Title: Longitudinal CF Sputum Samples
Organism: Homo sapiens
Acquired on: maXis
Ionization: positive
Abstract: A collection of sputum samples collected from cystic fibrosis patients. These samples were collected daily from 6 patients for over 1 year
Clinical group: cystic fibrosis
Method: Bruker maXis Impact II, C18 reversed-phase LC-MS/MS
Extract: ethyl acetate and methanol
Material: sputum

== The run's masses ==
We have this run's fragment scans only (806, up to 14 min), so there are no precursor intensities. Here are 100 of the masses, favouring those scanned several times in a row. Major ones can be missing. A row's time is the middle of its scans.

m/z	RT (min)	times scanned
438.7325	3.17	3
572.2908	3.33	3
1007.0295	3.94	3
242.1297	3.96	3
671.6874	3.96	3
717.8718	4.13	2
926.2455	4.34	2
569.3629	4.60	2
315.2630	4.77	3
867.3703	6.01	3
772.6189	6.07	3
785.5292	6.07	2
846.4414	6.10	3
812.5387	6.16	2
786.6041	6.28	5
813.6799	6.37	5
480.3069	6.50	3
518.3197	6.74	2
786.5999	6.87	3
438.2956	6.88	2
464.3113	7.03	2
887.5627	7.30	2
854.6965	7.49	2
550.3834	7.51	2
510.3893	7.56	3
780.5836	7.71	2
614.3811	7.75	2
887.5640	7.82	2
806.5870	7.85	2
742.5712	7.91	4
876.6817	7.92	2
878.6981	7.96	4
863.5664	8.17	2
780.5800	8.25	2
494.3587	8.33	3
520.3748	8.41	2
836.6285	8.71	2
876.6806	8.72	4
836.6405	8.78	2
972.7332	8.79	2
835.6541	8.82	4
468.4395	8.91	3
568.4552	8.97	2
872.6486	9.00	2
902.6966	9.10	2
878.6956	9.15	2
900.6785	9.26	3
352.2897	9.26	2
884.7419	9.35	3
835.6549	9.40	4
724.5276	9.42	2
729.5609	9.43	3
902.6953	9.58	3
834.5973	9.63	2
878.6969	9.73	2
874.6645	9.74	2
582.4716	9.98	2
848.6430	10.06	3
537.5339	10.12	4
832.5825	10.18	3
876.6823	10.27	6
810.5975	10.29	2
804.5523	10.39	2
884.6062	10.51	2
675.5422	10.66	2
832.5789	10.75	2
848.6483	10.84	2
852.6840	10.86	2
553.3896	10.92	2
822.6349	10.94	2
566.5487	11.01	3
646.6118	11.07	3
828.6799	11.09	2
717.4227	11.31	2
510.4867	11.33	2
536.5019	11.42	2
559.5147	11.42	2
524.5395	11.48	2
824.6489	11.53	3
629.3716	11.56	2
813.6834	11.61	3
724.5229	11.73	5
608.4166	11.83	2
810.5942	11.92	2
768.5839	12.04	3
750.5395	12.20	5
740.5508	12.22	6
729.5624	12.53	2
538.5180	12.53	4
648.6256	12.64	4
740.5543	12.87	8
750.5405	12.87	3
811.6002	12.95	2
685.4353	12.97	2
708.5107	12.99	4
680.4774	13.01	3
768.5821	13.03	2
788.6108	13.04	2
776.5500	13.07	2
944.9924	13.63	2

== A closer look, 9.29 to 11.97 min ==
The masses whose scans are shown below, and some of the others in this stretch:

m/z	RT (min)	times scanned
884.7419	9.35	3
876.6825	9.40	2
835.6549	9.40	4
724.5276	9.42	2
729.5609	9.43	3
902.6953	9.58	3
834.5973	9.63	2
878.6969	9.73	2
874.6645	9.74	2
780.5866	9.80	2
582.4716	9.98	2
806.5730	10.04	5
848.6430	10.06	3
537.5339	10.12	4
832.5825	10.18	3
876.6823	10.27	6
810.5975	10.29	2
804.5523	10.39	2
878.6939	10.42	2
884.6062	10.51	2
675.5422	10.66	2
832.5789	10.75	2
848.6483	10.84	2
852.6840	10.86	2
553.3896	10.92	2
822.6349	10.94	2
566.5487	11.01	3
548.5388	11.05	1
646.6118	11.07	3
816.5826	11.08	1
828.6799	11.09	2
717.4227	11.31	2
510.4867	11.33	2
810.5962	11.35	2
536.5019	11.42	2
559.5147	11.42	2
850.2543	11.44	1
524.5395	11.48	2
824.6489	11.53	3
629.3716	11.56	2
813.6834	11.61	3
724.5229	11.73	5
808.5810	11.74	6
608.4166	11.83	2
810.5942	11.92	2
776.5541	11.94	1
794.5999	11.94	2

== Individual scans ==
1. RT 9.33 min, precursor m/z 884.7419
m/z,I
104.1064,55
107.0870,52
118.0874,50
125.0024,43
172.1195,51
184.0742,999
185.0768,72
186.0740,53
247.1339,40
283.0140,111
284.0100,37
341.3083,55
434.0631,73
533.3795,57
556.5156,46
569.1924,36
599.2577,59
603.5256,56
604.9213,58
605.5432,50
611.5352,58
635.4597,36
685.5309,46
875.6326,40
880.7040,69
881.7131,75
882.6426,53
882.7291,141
Level 3: PC O-44:2 | C52H102NO7P | [M+H]+.
Peak assignments: 104.1064 C5H14NO+; 118.0874 C5H12NO2+; 186.0740 C8H12NO4+

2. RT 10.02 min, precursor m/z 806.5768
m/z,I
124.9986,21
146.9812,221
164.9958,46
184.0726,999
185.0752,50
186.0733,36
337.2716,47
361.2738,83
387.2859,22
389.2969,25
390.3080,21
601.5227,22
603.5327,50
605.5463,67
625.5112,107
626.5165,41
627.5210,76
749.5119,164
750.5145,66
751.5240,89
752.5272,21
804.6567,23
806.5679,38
Ion C46H81NO8P+, likely [M+H]+ of C46H80NO8P; structure open. Estimated probability 0.89.
Peak assignments: 164.9958 C4H6O5P+; 337.2716 C21H37O3+; 361.2738 C23H37O3+; 603.5327 C39H71O4+; 605.5463 C39H73O4+; 749.5119 C43H74O8P+ (C3H7N lost); 751.5240 C43H76O8P+ (C3H5N lost)

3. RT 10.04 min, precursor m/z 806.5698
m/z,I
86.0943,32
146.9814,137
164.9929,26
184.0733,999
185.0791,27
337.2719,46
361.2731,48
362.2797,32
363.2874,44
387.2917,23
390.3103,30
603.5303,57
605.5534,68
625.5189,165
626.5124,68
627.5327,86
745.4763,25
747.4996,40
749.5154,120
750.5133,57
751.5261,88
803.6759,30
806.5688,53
Ion C46H81NO8P+, likely [M+H]+ of C46H80NO8P; structure open. This scan alone may not settle the call. Estimated probability 0.88.
Peak assignments: 337.2719 C21H37O3+; 361.2731 C23H37O3+; 363.2874 C23H39O3+; 605.5534 C39H73O4+; 627.5327 C41H71O4+; 747.4996 C43H72O8P+ (C3H9N lost); 749.5154 C43H74O8P+ (C3H7N lost); 751.5261 C43H76O8P+ (C3H5N lost); 806.5688 C46H81NO8P+ (precursor)

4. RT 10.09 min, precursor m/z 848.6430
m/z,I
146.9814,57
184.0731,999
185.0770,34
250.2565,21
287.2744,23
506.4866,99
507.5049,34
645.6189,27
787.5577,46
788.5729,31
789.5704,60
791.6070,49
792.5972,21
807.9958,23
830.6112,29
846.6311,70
Tentatively the lipid PC O-42:6 (C50H90NO7P, [M+H]+). This scan alone may not settle the call. Estimated probability 0.64.
Peak assignments: 789.5704 C47H82O7P+ (C3H9N lost)

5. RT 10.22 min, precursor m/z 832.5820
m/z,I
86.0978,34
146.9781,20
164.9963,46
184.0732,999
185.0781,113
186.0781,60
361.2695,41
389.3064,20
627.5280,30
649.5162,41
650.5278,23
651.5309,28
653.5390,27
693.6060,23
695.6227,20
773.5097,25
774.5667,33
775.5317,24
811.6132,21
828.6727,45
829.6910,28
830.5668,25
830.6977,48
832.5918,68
Composition C46H84NNaO8P+; not identified further. Estimated probability 0.95. Class: Glycerophospholipids. Another ion of the same compound would help confirm this.

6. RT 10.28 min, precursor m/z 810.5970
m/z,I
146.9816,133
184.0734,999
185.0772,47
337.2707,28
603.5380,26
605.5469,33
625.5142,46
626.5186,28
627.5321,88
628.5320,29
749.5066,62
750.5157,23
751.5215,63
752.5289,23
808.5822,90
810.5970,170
Ion C46H85NO8P+, likely [M+H]+ of C46H84NO8P; structure open. Estimated probability 0.97.
Peak assignments: 627.5321 C41H71O4+; 751.5215 C43H76O8P+ (C3H9N lost); 810.5970 C46H85NO8P+ (precursor)

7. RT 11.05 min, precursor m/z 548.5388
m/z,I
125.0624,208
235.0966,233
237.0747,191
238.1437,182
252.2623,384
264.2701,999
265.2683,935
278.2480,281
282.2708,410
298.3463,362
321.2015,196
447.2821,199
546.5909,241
Cer 18:1;O2/18:0, C36H71NO3, [M+H-H2O]+; ceramide by its class-specific fragments.
Peak assignments: 264.2701 C18H34N+; 278.2480 C18H32NO+; 298.3463 C20H44N+

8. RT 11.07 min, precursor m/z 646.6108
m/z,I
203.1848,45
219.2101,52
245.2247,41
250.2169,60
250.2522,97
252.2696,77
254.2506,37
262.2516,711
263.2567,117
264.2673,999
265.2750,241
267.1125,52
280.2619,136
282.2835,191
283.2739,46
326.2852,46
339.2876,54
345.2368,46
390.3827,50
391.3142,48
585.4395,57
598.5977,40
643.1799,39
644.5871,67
Ion C42H80NO3+, likely [M+H]+ of C42H79NO3; structure open. Estimated probability 0.92.
Peak assignments: 219.2101 C16H27+; 245.2247 C18H29+; 250.2169 C16H28NO+; 250.2522 C17H32N+; 252.2696 C17H34N+; 262.2516 C18H32N+; 264.2673 C18H34N+; 280.2619 C18H34NO+; 326.2852 C23H36N+; 339.2876 C21H39O3+

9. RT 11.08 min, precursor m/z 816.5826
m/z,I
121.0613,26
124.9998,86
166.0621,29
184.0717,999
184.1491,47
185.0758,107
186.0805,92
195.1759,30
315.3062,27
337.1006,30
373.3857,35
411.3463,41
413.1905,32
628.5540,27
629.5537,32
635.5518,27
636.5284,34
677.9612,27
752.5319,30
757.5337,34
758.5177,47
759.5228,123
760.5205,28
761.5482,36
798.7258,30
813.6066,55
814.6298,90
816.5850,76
Composition C46H84NNaO7P+; not identified further. Estimated probability 0.91. Class: Glycerophospholipids. Another ion of the same compound would help confirm this.
Peak assignments: 759.5228 C43H77NaO7P+ (C3H7N lost); 816.5850 C46H84NNaO7P+ (precursor)

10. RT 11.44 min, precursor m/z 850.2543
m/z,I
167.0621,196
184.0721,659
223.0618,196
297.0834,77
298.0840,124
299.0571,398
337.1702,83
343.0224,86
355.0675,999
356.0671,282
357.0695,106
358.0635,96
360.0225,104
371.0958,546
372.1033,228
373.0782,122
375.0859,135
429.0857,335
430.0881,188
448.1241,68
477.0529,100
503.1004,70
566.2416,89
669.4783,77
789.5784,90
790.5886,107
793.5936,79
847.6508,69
Likely siloxane background ion. This scan alone may not settle the call. Estimated probability 0.93.

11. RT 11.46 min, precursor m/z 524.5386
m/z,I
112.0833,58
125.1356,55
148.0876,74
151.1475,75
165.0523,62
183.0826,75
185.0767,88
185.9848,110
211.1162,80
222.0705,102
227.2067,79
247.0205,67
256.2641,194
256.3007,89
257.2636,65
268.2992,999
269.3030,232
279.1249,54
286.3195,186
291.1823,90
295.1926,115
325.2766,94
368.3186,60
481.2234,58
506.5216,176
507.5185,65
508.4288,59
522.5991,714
Composition C34H70NO2+; not identified further. This scan alone may not settle the call.

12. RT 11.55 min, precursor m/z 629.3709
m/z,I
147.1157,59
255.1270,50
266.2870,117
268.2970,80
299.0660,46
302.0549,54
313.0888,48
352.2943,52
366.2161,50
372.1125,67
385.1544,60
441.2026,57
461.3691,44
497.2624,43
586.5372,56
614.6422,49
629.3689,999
Ion formula probably C38H55NaO4P+. Another ion of the same compound would help confirm this.

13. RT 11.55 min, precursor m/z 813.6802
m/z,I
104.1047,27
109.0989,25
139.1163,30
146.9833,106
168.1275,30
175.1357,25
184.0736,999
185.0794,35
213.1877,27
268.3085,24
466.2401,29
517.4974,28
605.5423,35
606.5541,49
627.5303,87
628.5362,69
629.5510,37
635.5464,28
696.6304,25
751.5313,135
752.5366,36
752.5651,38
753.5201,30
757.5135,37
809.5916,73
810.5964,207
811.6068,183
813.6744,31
Ion C47H94N2O6P+, likely [M+H]+ of C47H93N2O6P; structure open. Estimated probability 0.90.
Peak assignments: 146.9833 C4H4O4P+; 606.5541 C35H77NO4P+; 813.6744 C47H94N2O6P+ (precursor)

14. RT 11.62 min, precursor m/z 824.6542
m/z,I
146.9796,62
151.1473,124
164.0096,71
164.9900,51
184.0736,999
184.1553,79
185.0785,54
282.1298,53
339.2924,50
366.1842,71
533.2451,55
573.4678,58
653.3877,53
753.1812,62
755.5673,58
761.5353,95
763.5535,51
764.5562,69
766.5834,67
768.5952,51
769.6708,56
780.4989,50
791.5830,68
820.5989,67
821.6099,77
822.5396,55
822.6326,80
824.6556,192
Tentatively the lipid PC O-40:4 (C48H90NO7P, [M+H]+). Estimated probability 0.58.
Peak assignments: 151.1473 C11H19+; 164.0096 C4H7NO4P+; 768.5952 C44H83NO7P+ (C4H8 lost); 824.6556 C48H91NO7P+ (precursor)

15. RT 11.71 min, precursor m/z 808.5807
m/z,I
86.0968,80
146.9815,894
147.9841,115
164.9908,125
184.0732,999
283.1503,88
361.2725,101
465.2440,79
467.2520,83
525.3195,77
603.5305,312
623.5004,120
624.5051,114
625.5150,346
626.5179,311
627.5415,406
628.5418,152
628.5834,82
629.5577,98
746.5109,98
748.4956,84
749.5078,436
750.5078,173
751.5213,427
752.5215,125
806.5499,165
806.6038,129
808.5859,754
Probably PC 38:5, C46H82NO8P, as [M+H]+. Estimated probability 0.88.
Peak assignments: 86.0968 C5H12N+; 361.2725 C23H37O3+; 467.2520 C25H40O6P+; 624.5051 C37H71NO4P+; 746.5109 C43H73NO7P+; 749.5078 C43H74O8P+ (C3H9N lost); 750.5078 C42H73NO8P+ (C4H10 lost); 751.5213 C43H76O8P+ (C3H7N lost); 752.5215 C42H75NO8P+ (C4H8 lost); 808.5859 C46H83NO8P+ (precursor)

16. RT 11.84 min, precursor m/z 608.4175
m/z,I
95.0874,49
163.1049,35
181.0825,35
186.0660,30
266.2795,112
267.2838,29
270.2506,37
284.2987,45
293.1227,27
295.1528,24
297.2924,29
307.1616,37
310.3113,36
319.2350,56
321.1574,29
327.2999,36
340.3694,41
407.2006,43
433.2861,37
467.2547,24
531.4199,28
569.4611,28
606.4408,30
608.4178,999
Ion formula probably C36H60NNaO3P+. Another ion of the same compound would help confirm this.

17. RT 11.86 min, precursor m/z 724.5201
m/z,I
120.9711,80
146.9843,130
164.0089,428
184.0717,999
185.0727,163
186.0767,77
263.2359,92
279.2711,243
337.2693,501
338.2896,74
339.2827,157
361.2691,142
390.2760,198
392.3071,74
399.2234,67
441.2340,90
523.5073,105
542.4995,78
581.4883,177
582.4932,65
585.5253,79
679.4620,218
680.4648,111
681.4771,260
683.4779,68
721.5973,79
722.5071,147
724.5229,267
Ion formula probably C41H75NO7P+. This scan alone may not settle the call. Estimated probability 0.80.
Peak assignments: 146.9843 C4H4O4P+; 164.0089 C4H7NO4P+; 263.2359 C18H31O+; 523.5073 C34H67O3+; 585.5253 C39H69O3+; 679.4620 C39H68O7P+ (C2H7N lost); 680.4648 C38H67NO7P+ (C3H8 lost); 724.5229 C41H75NO7P+ (precursor)

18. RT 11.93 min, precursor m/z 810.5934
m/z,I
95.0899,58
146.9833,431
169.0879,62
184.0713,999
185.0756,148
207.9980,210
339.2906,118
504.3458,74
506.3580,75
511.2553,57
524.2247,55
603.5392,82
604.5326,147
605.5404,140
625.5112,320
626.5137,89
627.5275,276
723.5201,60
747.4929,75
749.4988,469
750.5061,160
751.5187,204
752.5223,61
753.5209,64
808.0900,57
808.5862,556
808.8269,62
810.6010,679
Probably PC 38:4, C46H84NO8P, as [M+H]+. This scan alone may not settle the call. Estimated probability 0.74.
Peak assignments: 146.9833 C4H4O4P+; 339.2906 C21H39O3+; 504.3458 C26H51NO6P+; 506.3580 C26H53NO6P+; 625.5112 C34H74O7P+; 751.5187 C43H76O8P+ (C3H9N lost); 810.6010 C46H85NO8P+ (precursor)

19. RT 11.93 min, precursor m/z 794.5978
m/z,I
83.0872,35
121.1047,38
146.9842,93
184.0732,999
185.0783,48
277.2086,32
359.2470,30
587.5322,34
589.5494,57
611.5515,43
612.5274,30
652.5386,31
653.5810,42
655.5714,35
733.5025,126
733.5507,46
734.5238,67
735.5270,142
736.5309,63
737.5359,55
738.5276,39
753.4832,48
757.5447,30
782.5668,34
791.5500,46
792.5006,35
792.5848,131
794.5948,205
Tentatively the lipid PC O-38:5 (C46H84NO7P, [M+H]+). Estimated probability 0.58.
Peak assignments: 146.9842 C4H4O4P+; 653.5810 C44H77O3+; 733.5507 C44H78O6P+ (C2H7NO lost); 735.5270 C43H76O7P+ (C3H9N lost); 794.5948 C46H85NO7P+ (precursor)

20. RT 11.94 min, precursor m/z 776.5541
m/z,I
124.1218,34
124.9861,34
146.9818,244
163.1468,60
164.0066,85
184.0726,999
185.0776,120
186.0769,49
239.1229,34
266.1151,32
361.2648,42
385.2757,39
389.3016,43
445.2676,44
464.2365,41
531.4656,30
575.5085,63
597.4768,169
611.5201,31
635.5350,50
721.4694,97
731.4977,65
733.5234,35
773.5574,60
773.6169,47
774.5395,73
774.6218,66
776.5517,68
Ion formula probably C45H79NO7P+. Estimated probability 0.58.
Peak assignments: 163.1468 C12H19+; 389.3016 C25H41O3+; 445.2676 C23H42O6P+; 731.4977 C43H72O7P+ (C2H7N lost); 776.5517 C45H79NO7P+ (precursor)

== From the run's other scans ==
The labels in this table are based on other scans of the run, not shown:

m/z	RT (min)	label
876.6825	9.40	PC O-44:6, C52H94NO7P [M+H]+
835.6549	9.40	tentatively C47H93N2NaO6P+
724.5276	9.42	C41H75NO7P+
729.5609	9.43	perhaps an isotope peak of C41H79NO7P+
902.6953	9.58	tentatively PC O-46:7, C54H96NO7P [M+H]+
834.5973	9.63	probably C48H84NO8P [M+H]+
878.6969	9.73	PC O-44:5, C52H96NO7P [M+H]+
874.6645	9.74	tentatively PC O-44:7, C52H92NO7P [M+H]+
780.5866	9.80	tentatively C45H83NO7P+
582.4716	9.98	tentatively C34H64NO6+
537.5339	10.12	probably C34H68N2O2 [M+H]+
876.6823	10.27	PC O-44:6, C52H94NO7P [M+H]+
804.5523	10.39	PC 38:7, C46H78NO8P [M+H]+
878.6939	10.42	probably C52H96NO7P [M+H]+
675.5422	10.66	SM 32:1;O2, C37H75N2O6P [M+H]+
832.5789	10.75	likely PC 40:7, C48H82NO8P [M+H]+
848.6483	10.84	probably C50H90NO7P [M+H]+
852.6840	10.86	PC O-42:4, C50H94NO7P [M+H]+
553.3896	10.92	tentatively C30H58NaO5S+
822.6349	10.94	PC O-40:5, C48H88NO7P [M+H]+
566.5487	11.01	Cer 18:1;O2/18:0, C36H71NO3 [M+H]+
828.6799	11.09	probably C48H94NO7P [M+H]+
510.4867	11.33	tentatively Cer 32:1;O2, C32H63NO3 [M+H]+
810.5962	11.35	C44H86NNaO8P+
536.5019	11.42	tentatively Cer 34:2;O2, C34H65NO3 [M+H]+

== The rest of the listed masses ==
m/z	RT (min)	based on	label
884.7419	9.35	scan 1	PC O-44:2, C52H102NO7P [M+H]+
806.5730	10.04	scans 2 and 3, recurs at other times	probably C46H80NO8P [M+H]+ (perhaps background, or a peak's tail)
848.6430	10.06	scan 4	tentatively PC O-42:6, C50H90NO7P [M+H]+
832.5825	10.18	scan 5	probably C46H84NNaO8P+
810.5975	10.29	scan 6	probably C46H84NO8P [M+H]+
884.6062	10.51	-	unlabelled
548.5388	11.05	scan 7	Cer 18:1;O2/18:0, C36H71NO3 [M+H-H2O]+
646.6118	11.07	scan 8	probably C42H79NO3 [M+H]+
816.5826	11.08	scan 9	probably C46H84NNaO7P+
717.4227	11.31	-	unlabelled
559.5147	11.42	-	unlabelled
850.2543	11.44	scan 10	probably a siloxane background ion
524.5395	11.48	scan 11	probably C34H70NO2+
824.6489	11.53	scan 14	tentatively PC O-40:4, C48H90NO7P [M+H]+
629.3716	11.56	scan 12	tentatively C38H55NaO4P+
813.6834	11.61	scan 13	probably C47H93N2O6P [M+H]+
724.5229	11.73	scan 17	tentatively C41H75NO7P+
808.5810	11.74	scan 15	likely PC 38:5, C46H82NO8P [M+H]+
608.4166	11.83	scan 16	tentatively C36H60NNaO3P+
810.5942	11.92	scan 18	likely PC 38:4, C46H84NO8P [M+H]+
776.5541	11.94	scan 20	tentatively C45H79NO7P+
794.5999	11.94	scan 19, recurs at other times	tentatively PC O-38:5, C46H84NO7P [M+H]+ (perhaps background, or a peak's tail)